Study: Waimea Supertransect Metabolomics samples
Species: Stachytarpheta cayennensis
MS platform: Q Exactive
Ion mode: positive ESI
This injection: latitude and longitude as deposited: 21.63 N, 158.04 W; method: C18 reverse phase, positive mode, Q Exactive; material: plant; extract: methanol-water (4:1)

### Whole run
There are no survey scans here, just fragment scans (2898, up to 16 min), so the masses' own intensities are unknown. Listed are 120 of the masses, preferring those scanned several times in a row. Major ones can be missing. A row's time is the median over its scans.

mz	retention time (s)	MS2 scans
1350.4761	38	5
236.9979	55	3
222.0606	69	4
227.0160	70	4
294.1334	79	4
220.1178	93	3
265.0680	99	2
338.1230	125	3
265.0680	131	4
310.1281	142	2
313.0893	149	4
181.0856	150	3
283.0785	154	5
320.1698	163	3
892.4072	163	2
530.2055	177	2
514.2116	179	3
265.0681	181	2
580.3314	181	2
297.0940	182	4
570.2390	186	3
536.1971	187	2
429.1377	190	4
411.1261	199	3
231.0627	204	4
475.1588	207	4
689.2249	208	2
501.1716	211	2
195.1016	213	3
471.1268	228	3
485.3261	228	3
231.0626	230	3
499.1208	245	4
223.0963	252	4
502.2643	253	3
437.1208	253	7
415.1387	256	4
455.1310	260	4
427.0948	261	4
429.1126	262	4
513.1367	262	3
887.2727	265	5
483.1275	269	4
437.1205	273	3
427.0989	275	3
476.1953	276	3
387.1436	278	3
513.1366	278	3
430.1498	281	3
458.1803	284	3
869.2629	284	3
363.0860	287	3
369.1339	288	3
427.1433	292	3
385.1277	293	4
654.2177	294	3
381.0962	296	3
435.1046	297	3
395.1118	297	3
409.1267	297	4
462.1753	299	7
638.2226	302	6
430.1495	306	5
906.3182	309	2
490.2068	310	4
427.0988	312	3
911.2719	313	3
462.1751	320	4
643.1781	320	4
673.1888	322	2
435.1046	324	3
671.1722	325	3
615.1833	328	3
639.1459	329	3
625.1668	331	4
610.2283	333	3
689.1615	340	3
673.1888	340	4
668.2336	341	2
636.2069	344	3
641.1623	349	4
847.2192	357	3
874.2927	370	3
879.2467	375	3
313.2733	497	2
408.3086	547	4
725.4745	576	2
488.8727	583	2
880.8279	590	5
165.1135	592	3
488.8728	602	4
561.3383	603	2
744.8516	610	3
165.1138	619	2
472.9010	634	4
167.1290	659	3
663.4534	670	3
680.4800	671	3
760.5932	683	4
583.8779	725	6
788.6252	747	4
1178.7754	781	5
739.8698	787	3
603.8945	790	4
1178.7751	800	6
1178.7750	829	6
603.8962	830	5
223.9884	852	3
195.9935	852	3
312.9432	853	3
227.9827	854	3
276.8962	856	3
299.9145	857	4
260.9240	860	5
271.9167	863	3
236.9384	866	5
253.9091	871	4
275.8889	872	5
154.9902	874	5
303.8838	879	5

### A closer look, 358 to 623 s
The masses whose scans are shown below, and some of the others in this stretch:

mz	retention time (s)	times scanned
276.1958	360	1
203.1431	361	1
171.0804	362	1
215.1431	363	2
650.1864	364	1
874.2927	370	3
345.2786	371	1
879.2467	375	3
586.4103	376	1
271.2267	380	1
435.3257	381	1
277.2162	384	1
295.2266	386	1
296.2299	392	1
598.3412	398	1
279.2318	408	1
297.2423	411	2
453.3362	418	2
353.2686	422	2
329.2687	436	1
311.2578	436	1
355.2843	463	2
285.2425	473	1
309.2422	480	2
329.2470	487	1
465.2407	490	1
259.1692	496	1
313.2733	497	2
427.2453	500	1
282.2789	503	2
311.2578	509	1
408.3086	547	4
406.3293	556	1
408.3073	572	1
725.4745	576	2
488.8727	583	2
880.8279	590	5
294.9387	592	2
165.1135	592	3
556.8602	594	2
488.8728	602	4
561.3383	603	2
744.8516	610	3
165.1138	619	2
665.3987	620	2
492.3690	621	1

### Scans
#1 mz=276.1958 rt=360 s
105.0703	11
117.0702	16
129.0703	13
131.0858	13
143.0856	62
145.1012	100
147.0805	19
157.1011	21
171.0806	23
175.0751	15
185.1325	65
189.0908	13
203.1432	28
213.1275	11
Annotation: Composition C17H26NO2+; not identified further. Estimated probability 0.99.
Peak assignments:
  105.0703: C8H9+
  117.0702: C9H9+
  129.0703: C10H9+
  131.0858: C10H11+
  143.0856: C11H11+
  145.1012: C11H13+
  147.0805: C10H11O+
  157.1011: C12H13+
  175.0751: C11H11O2+
  185.1325: C14H17+
  189.0908: C12H13O2+
  203.1432: C14H19O+
  213.1275: C15H17O+

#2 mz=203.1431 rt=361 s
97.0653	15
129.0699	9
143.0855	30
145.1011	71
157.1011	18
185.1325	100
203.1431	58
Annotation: Composition C14H19O+; not identified further. Estimated probability 1.00.
Peak assignments:
  97.0653: C6H9O+
  129.0699: C10H9+
  143.0855: C11H11+
  145.1011: C11H13+
  157.1011: C12H13+
  185.1325: C14H17+
  203.1431: C14H19O+ precursor

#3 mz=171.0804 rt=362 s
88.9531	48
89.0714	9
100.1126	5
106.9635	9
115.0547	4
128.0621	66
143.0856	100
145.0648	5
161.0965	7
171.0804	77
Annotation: Composition C12H11O+; not identified further. Estimated probability 1.00.
Peak assignments:
  115.0547: C9H7+
  128.0621: C10H8+•
  143.0856: C11H11+
  145.0648: C10H9O+
  171.0804: C12H11O+ precursor

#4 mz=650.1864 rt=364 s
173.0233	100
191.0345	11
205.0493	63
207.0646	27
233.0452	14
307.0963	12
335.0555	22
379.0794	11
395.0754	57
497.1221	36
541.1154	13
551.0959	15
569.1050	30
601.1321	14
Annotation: Ion C33H32NO13+, likely [M+NH4]+ of C33H28O13; structure open. Estimated probability 0.90.
Peak assignments:
  191.0345: C10H7O4+
  205.0493: C11H9O4+
  233.0452: C12H9O5+
  307.0963: C19H15O4+
  335.0555: C19H11O6+
  541.1154: C30H21O10+

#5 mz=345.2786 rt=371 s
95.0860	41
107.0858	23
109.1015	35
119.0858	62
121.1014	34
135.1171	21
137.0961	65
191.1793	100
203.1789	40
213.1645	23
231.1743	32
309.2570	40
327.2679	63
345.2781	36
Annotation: Composition C23H37O2+; not identified further. Estimated probability 0.99.
Peak assignments:
  95.0860: C7H11+
  107.0858: C8H11+
  109.1015: C8H13+
  119.0858: C9H11+
  121.1014: C9H13+
  135.1171: C10H15+
  137.0961: C9H13O+
  191.1793: C14H23+
  213.1645: C16H21+
  231.1743: C16H23O+
  345.2781: C23H37O2+ precursor

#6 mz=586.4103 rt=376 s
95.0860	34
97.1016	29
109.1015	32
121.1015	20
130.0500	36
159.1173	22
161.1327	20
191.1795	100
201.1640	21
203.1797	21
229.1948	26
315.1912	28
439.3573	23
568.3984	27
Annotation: Ion C35H56NO6+, likely [M+H]+ of C35H55NO6; structure open. Estimated probability 0.71.
Peak assignments:
  95.0860: C7H11+
  97.1016: C7H13+
  109.1015: C8H13+
  121.1015: C9H13+
  130.0500: C5H8NO3+
  159.1173: C12H15+
  161.1327: C12H17+
  191.1795: C14H23+
  201.1640: C15H21+
  203.1797: C15H23+
  229.1948: C17H25+
  439.3573: C30H47O2+

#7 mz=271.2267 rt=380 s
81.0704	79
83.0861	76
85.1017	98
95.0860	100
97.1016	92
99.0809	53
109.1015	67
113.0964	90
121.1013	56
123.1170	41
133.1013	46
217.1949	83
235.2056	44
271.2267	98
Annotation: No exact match. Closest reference: 12-Hydroxy lauric acid, O=C(O)CCCCCCCCCCCO ([M+H]+ 217.1798), shifted by +54.0470 (+C4H6). Formula C16H30O3, [M+H]+. Treat the relationship as a lead only.
Peak assignments:
  81.0704: C6H9+
  83.0861: C6H11+
  85.1017: C6H13+
  95.0860: C7H11+
  97.1016: C7H13+
  99.0809: C6H11O+
  109.1015: C8H13+
  113.0964: C7H13O+
  121.1013: C9H13+
  123.1170: C9H15+
  133.1013: C10H13+
  217.1949: C16H25+
  235.2056: C16H27O+
  271.2267: C16H31O3+ precursor

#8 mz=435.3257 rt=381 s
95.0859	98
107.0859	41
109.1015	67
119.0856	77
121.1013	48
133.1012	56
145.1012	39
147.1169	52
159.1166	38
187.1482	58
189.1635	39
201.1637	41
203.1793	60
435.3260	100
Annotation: Composition C30H43O2+; not identified further. Estimated probability 1.00.
Peak assignments:
  95.0859: C7H11+
  107.0859: C8H11+
  109.1015: C8H13+
  119.0856: C9H11+
  121.1013: C9H13+
  133.1012: C10H13+
  145.1012: C11H13+
  147.1169: C11H15+
  159.1166: C12H15+
  187.1482: C14H19+
  189.1635: C14H21+
  201.1637: C15H21+
  203.1793: C15H23+
  435.3260: C30H43O2+ precursor

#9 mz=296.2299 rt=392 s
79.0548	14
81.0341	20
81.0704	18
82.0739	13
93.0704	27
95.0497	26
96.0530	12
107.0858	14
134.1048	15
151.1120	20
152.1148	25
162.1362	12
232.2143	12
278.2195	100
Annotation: Composition C18H31O3+; not identified further. The selected precursor is its M+1 isotope peak.

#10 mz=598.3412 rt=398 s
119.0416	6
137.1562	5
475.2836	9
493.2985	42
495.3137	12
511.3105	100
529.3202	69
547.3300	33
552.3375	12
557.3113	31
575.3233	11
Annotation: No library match. Formula candidates: C31H52NO8S+, score 0.16. Mass differences fit CH2O2 to 552.3375.

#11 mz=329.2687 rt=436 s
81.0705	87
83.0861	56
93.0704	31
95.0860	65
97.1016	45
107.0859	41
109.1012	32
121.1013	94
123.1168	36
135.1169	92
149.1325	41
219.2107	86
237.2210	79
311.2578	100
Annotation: Composition C19H37O4+; not identified further. Estimated probability 1.00. Likely class: Glycerolipids.
Peak assignments:
  81.0705: C6H9+
  83.0861: C6H11+
  93.0704: C7H9+
  95.0860: C7H11+
  97.1016: C7H13+
  107.0859: C8H11+
  109.1012: C8H13+
  121.1013: C9H13+
  123.1168: C9H15+
  135.1169: C10H15+
  149.1325: C11H17+
  219.2107: C16H27+
  237.2210: C16H29O+

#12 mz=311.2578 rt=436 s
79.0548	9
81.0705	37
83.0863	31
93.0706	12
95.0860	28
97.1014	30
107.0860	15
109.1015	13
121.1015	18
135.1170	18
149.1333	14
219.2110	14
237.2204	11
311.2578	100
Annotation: A weak lead: MG 16:1, C19H36O4, [M+H-H2O]+. Estimated probability 0.75.
Peak assignments:
  79.0548: C6H7+
  81.0705: C6H9+
  83.0863: C6H11+
  93.0706: C7H9+
  95.0860: C7H11+
  97.1014: C7H13+
  107.0860: C8H11+
  109.1015: C8H13+
  121.1015: C9H13+
  135.1170: C10H15+
  149.1333: C11H17+
  219.2110: C16H27+
  311.2578: C19H35O3+ precursor

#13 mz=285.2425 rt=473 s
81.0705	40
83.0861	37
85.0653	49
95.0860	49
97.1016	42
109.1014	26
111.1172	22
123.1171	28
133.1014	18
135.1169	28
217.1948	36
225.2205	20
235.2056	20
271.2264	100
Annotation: Ion C17H33O3+, likely [M+H]+ of C17H32O3; structure open. Estimated probability 0.89.
Ranked candidates for C17H32O3 [M+H]+:
  methyl 12-oxohexadecanoate, CCCCC(=O)CCCCCCCCCCC(=O)OC (0.10)
  methyl 11-oxohexadecanoate, CCCCCC(=O)CCCCCCCCCC(=O)OC (0.03)
  something else (0.87)
Peak assignments:
  81.0705: C6H9+
  83.0861: C6H11+
  85.0653: C5H9O+
  95.0860: C7H11+
  97.1016: C7H13+
  109.1014: C8H13+
  111.1172: C8H15+
  123.1171: C9H15+
  133.1014: C10H13+
  135.1169: C10H15+
  217.1948: C16H25+
  235.2056: C16H27O+

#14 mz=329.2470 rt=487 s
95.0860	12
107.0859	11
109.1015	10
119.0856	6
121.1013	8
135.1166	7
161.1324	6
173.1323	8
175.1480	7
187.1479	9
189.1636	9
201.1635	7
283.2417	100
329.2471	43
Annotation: Composition C22H33O2+; not identified further.

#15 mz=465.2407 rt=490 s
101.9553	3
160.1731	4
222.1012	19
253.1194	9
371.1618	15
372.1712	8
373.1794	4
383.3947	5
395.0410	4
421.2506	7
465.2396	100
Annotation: Best ion formula, uncertain: C30H34NaO3+. Another ion of the same compound would help confirm this. Estimated probability 0.76.
Peak assignments:
  222.1012: C14H15NaO+•
  371.1618: C23H24NaO3+
  372.1712: C23H25NaO3+•
  373.1794: C23H26NaO3+
  421.2506: C29H34NaO+
  465.2396: C30H34NaO3+ precursor

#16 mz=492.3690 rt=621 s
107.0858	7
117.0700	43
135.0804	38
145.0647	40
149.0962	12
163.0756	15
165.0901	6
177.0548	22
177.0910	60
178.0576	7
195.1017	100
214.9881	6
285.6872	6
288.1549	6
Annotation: Ion C29H50NO5+, likely [M+NH4]+ of C29H46O5; structure open. Estimated probability 0.81.
Peak assignments:
  107.0858: C8H11+
  117.0700: C9H9+
  135.0804: C9H11O+
  145.0647: C10H9O+
  149.0962: C10H13O+
  163.0756: C10H11O2+
  177.0548: C10H9O3+
  177.0910: C11H13O2+
  195.1017: C11H15O3+

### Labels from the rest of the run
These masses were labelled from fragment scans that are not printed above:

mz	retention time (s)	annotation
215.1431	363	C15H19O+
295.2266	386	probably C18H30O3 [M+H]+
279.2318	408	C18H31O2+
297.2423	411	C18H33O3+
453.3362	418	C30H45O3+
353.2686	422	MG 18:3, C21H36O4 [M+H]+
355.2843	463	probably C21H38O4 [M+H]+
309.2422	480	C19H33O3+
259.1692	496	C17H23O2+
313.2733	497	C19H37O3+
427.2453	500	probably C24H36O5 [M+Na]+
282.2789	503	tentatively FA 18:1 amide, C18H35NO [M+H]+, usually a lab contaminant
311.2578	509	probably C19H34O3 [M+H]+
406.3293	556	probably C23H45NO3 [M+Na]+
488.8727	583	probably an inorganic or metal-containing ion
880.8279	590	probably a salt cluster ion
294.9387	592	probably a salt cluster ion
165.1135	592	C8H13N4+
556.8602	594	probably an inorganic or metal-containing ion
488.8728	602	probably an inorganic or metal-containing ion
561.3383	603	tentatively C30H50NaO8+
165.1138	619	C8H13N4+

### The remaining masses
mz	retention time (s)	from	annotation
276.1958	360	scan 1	C17H26NO2+
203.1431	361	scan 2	C14H19O+
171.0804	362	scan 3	C12H11O+
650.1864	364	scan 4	probably C33H28O13 [M+NH4]+
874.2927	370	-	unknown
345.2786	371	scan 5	C23H37O2+
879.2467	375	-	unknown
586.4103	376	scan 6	probably C35H55NO6 [M+H]+
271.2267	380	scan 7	probably C16H30O3 [M+H]+
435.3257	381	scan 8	C30H43O2+
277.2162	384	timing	probably [M+H-H2O]+ of the molecule that gives 295.2266 (C18H30O3)
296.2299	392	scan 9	perhaps an isotope peak of C18H31O3+
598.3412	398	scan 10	unknown
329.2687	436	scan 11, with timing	probably [M+H]+ of the molecule that gives 311.2578 (tentatively MG 16:1)
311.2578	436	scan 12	tentatively MG 16:1, C19H36O4 [M+H-H2O]+
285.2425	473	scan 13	probably C17H32O3 [M+H]+
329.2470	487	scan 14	probably C22H33O2+
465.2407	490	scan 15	tentatively C30H34NaO3+
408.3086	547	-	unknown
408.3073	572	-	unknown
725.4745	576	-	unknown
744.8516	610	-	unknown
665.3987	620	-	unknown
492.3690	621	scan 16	probably C29H46O5 [M+NH4]+

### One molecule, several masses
- At 386 s, 2 masses probably come from one molecule, C18H30O3: 295.2266 [M+H]+ and 277.2162 [M+H-H2O]+.
- At 436 s, 2 masses probably come from one molecule, tentatively MG 16:1 (C19H36O4): 311.2578 [M+H-H2O]+ and 329.2687 [M+H]+.